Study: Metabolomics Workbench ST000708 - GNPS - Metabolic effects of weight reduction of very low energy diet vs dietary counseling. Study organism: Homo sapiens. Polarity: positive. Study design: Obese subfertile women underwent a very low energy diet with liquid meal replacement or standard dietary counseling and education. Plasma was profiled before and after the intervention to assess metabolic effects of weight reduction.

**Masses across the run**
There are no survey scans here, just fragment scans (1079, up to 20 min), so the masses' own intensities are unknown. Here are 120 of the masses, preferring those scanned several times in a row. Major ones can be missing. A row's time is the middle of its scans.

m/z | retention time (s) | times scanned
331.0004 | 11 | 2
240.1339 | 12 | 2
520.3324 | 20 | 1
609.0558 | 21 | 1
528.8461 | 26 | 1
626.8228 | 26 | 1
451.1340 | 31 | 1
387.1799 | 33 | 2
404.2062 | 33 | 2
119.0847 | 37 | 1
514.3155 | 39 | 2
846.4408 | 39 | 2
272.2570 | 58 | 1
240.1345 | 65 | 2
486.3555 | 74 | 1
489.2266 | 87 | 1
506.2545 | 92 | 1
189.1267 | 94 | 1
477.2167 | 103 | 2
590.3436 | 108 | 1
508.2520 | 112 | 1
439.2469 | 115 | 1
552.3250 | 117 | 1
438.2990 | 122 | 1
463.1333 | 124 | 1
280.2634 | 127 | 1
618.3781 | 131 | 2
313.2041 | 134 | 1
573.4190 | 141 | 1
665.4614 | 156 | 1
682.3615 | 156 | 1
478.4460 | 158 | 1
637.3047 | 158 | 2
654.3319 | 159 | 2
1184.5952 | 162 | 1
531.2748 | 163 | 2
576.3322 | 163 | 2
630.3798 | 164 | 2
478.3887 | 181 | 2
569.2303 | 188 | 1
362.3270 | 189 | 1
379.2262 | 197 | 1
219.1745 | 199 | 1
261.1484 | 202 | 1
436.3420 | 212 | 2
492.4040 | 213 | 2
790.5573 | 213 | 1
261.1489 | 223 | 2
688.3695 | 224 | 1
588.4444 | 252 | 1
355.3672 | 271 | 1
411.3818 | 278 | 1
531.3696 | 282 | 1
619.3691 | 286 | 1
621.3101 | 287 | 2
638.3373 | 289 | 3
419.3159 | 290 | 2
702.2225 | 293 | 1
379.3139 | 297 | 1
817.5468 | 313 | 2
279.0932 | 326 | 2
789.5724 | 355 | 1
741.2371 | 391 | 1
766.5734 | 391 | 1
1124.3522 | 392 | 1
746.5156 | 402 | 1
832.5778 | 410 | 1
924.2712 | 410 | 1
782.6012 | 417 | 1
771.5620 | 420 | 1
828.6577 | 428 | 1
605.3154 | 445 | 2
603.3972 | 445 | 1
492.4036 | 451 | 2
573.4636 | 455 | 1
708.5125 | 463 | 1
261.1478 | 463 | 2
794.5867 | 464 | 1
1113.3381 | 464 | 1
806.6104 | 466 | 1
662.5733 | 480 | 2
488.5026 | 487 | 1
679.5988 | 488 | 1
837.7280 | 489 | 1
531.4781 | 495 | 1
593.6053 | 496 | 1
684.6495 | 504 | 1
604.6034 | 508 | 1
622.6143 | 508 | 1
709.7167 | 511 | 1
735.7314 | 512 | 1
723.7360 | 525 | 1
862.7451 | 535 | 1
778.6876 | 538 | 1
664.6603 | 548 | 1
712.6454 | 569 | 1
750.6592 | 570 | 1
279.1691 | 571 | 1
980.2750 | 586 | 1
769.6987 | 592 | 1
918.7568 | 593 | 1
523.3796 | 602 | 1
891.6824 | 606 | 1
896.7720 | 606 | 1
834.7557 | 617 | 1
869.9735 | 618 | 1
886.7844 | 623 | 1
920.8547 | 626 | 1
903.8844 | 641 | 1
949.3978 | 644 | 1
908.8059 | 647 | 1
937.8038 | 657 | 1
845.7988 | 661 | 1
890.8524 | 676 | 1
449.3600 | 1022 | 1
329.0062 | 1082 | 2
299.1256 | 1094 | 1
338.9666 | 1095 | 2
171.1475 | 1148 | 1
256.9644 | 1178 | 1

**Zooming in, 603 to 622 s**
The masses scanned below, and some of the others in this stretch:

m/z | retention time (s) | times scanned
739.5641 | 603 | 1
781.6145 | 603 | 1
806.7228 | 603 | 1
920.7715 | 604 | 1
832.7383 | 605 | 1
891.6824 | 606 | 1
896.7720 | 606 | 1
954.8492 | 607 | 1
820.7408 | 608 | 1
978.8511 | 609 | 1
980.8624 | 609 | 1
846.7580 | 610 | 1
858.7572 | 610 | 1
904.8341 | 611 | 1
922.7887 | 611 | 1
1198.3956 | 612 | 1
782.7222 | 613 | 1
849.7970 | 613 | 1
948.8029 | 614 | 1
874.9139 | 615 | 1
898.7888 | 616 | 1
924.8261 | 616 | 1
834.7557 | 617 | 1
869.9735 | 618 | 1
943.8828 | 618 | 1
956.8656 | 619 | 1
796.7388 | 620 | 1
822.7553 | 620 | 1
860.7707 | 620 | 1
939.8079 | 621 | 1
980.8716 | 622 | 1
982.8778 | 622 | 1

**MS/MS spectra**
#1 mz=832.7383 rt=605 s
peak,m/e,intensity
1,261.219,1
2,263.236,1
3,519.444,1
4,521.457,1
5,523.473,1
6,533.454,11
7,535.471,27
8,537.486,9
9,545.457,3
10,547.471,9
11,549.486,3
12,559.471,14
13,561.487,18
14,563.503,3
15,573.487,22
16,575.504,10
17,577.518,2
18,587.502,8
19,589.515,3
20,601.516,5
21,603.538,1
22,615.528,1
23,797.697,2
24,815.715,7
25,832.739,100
triacylglycerol; TG 49:3; C52H94O6; [M+NH4]+.
Annotated peaks: 521.457 C33H61O4+ | 533.454 C34H61O4+ | 535.471 C34H63O4+ | 537.486 C34H65O4+ | 545.457 C35H61O4+ | 547.471 C35H63O4+ | 549.486 C35H65O4+ | 559.471 C36H63O4+ | 561.487 C36H65O4+ | 563.503 C36H67O4+ | 573.487 C37H65O4+ | 575.504 C37H67O4+ | 577.518 C37H69O4+ | 587.502 C38H67O4+ | 589.515 C38H69O4+ | 601.516 C39H69O4+ | 797.697 C52H93O5+ (loss of H2O + NH3) | 815.715 C52H95O6+ (loss of NH3) | 832.739 precursor

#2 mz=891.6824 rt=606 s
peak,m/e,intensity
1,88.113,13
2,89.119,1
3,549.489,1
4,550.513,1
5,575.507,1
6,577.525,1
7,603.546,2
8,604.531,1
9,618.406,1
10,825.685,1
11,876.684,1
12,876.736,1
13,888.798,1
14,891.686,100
The ion is C55H96KO6+. This ion alone may not settle the call.

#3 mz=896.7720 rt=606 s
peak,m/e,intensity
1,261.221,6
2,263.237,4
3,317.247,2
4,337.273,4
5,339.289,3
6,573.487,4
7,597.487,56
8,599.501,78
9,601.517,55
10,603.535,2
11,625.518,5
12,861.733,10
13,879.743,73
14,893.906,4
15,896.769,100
triacylglycerol; TG 54:6; C57H98O6; [M+NH4]+. Sum composition; the individual chains are not resolved.
Annotated peaks: 261.221 C18H29O+ | 263.237 C18H31O+ | 337.273 C21H37O3+ | 573.487 C37H65O4+ | 597.487 C39H65O4+ | 599.501 C39H67O4+ | 601.517 C39H69O4+ | 625.518 C41H69O4+ | 861.733 C57H97O5+ (loss of H2O + NH3) | 879.743 C57H99O6+ (loss of NH3) | 896.769 precursor

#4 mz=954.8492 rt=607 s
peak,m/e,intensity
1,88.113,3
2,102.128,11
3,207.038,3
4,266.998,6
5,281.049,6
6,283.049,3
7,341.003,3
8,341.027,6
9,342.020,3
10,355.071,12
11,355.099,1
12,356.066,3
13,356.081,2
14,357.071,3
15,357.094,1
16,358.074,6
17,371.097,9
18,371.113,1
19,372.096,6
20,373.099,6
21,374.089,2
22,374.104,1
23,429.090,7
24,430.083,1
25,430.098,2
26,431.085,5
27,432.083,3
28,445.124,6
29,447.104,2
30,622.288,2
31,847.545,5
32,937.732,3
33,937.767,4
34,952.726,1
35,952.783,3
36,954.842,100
By mass alone: 102.128 C6H16N+.

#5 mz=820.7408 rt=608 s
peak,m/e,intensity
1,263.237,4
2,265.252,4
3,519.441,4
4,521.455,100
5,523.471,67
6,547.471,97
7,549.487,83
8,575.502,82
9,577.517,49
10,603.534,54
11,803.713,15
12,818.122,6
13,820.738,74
Lipid: TG 48:2 (C51H94O6, [M+NH4]+).
Annotated peaks: 263.237 C18H31O+ | 265.252 C18H33O+ | 519.441 C33H59O4+ | 521.455 C33H61O4+ | 523.471 C33H63O4+ | 547.471 C35H63O4+ | 549.487 C35H65O4+ | 575.502 C37H67O4+ | 577.517 C37H69O4+ | 603.534 C39H71O4+ | 803.713 C51H95O6+ (loss of NH3) | 820.738 precursor

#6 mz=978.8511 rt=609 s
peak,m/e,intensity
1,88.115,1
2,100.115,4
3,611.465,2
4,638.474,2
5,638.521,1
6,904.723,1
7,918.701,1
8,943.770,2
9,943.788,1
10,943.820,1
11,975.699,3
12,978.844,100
Tentative composition C63H112NO6+.

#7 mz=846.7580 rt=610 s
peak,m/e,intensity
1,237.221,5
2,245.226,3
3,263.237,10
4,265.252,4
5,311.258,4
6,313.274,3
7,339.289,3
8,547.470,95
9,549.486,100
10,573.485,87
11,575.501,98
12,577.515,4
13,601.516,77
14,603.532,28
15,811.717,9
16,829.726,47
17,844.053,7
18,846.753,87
Level 3: TG 50:3 | C53H96O6 | [M+NH4]+.
Annotated peaks: 237.221 C16H29O+ | 263.237 C18H31O+ | 265.252 C18H33O+ | 547.470 C35H63O4+ | 549.486 C35H65O4+ | 573.485 C37H65O4+ | 575.501 C37H67O4+ | 577.515 C37H69O4+ | 601.516 C39H69O4+ | 603.532 C39H71O4+ | 811.717 C53H95O5+ (loss of H2O + NH3) | 829.726 C53H97O6+ (loss of NH3) | 846.753 precursor

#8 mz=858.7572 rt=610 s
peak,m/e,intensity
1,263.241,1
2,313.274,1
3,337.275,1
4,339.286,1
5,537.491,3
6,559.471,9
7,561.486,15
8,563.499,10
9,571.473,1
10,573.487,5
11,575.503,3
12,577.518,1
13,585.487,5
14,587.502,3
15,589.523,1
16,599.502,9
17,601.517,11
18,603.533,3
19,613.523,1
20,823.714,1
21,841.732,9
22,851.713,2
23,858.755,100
triacylglycerol; TG 51:4; C54H96O6; [M+NH4]+.
Annotated peaks: 337.275 C21H37O3+ | 537.491 C37H63NO+• | 559.471 C36H63O4+ | 561.486 C36H65O4+ | 571.473 C37H63O4+ | 573.487 C37H65O4+ | 575.503 C37H67O4+ | 577.518 C37H69O4+ | 585.487 C38H65O4+ | 587.502 C38H67O4+ | 599.502 C39H67O4+ | 601.517 C39H69O4+ | 603.533 C39H71O4+ | 823.714 C54H95O5+ (loss of H2O + NH3) | 841.732 C54H97O6+ (loss of NH3) | 858.755 precursor

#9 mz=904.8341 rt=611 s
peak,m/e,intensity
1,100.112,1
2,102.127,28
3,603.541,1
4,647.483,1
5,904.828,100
Tentative composition C57H110NO6+.

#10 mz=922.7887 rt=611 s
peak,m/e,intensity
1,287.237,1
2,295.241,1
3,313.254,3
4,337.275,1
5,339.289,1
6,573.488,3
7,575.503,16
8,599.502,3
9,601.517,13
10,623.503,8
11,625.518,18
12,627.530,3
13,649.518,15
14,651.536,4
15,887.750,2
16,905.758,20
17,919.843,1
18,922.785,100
Lipid: TG 56:7 (C59H100O6, [M+NH4]+).
Annotated peaks: 287.237 C20H31O+ | 313.254 C22H33O+ | 337.275 C21H37O3+ | 339.289 C21H39O3+ | 573.488 C37H65O4+ | 575.503 C37H67O4+ | 599.502 C39H67O4+ | 601.517 C39H69O4+ | 623.503 C41H67O4+ | 625.518 C41H69O4+ | 649.518 C43H69O4+ | 651.536 C43H71O4+ | 887.750 C59H99O5+ (loss of H2O + NH3) | 905.758 C59H101O6+ (loss of NH3) | 922.785 precursor

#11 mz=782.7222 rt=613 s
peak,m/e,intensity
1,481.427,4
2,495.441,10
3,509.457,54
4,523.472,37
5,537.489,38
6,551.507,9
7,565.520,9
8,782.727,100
Level 3: TG 45:0 | C48H92O6 | [M+NH4]+.
Annotated peaks: 495.441 C31H59O4+ | 509.457 C32H61O4+ | 523.472 C33H63O4+ | 537.489 C34H65O4+ | 565.520 C36H69O4+ | 782.727 precursor

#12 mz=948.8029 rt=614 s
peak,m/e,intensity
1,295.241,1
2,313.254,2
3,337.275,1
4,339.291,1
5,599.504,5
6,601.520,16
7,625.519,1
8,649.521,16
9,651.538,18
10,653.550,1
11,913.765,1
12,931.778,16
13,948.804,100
[M+NH4]+ of TG 58:8, C61H102O6 (rule-based lipid annotation).
Annotated peaks: 295.241 C22H31+ | 313.254 C22H33O+ | 337.275 C21H37O3+ | 599.504 C39H67O4+ | 601.520 C39H69O4+ | 649.521 C43H69O4+ | 653.550 C43H73O4+ | 913.765 C61H101O5+ (loss of H2O + NH3) | 931.778 C61H103O6+ (loss of NH3) | 948.804 precursor

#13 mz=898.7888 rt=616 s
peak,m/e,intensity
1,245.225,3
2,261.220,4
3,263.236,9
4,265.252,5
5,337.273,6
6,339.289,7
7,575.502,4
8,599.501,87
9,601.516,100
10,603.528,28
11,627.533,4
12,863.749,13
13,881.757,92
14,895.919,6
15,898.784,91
Lipid: TG 54:5 (C57H100O6, [M+NH4]+).
Annotated peaks: 261.220 C18H29O+ | 263.236 C18H31O+ | 265.252 C18H33O+ | 337.273 C21H37O3+ | 339.289 C21H39O3+ | 575.502 C37H67O4+ | 599.501 C39H67O4+ | 601.516 C39H69O4+ | 863.749 C57H99O5+ (loss of H2O + NH3) | 881.757 C57H101O6+ (loss of NH3) | 898.784 precursor

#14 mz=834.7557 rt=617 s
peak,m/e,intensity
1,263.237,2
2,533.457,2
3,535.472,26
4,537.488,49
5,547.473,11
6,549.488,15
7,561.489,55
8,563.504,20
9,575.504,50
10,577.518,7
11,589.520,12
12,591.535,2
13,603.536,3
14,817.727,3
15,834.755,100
[M+NH4]+ of TG 49:2, C52H96O6 (rule-based lipid annotation).
Annotated peaks: 535.472 C34H63O4+ | 537.488 C34H65O4+ | 547.473 C35H63O4+ | 549.488 C35H65O4+ | 561.489 C36H65O4+ | 563.504 C36H67O4+ | 575.504 C37H67O4+ | 577.518 C37H69O4+ | 589.520 C38H69O4+ | 603.536 C39H71O4+ | 817.727 C52H97O6+ (loss of NH3) | 834.755 precursor

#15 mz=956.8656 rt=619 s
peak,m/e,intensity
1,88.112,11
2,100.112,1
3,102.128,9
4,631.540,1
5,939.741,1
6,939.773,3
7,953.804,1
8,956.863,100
Tentative composition C61H114NO6+. This scan alone may not settle the call.

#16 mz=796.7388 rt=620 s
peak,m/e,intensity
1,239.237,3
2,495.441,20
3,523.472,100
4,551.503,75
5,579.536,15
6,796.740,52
[M+NH4]+ of TG 46:0, C49H94O6 (rule-based lipid annotation).
Annotated peaks: 495.441 C31H59O4+ | 523.472 C33H63O4+ | 551.503 C35H67O4+ | 579.536 C37H71O4+ | 796.740 precursor

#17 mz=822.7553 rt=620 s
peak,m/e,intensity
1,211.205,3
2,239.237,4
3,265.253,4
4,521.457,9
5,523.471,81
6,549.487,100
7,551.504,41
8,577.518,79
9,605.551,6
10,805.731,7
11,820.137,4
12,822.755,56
triacylglycerol; TG 48:1; C51H96O6; [M+NH4]+.
Annotated peaks: 521.457 C33H61O4+ | 523.471 C33H63O4+ | 549.487 C35H65O4+ | 551.504 C35H67O4+ | 577.518 C37H69O4+ | 605.551 C39H73O4+ | 805.731 C51H97O6+ (loss of NH3) | 822.755 precursor

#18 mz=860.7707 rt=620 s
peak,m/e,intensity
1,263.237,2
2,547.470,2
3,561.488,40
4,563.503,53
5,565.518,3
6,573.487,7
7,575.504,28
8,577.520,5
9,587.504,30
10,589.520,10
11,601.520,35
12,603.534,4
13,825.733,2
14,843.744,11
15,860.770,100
triacylglycerol; TG 51:3; C54H98O6; [M+NH4]+.
Annotated peaks: 561.488 C36H65O4+ | 563.503 C36H67O4+ | 565.518 C36H69O4+ | 573.487 C37H65O4+ | 575.504 C37H67O4+ | 577.520 C37H69O4+ | 587.504 C38H67O4+ | 589.520 C38H69O4+ | 601.520 C39H69O4+ | 603.534 C39H71O4+ | 843.744 C54H99O6+ (loss of NH3) | 860.770 precursor

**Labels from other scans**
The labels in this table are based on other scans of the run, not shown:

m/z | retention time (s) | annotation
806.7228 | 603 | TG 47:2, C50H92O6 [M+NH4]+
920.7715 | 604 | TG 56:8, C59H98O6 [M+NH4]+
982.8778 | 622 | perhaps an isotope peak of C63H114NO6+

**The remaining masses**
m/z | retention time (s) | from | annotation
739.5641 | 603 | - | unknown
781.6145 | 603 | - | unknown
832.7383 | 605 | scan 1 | TG 49:3, C52H94O6 [M+NH4]+
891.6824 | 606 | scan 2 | probably C55H96KO6+
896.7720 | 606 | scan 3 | TG 54:6, C57H98O6 [M+NH4]+
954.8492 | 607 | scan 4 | unknown
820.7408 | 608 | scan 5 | TG 48:2, C51H94O6 [M+NH4]+
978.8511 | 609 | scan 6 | tentatively C63H112NO6+
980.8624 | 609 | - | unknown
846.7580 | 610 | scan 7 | TG 50:3, C53H96O6 [M+NH4]+
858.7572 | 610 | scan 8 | TG 51:4, C54H96O6 [M+NH4]+
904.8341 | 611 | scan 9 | tentatively C57H110NO6+
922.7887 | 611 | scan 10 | TG 56:7, C59H100O6 [M+NH4]+
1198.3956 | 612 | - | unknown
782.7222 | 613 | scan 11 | TG 45:0, C48H92O6 [M+NH4]+
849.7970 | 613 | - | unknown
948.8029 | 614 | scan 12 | TG 58:8, C61H102O6 [M+NH4]+
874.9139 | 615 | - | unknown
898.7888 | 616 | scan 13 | TG 54:5, C57H100O6 [M+NH4]+
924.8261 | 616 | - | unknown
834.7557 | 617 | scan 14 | TG 49:2, C52H96O6 [M+NH4]+
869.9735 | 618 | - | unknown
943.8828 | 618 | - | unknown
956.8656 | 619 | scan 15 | tentatively C61H114NO6+
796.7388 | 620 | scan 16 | TG 46:0, C49H94O6 [M+NH4]+
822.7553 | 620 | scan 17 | TG 48:1, C51H96O6 [M+NH4]+
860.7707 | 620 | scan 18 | TG 51:3, C54H98O6 [M+NH4]+
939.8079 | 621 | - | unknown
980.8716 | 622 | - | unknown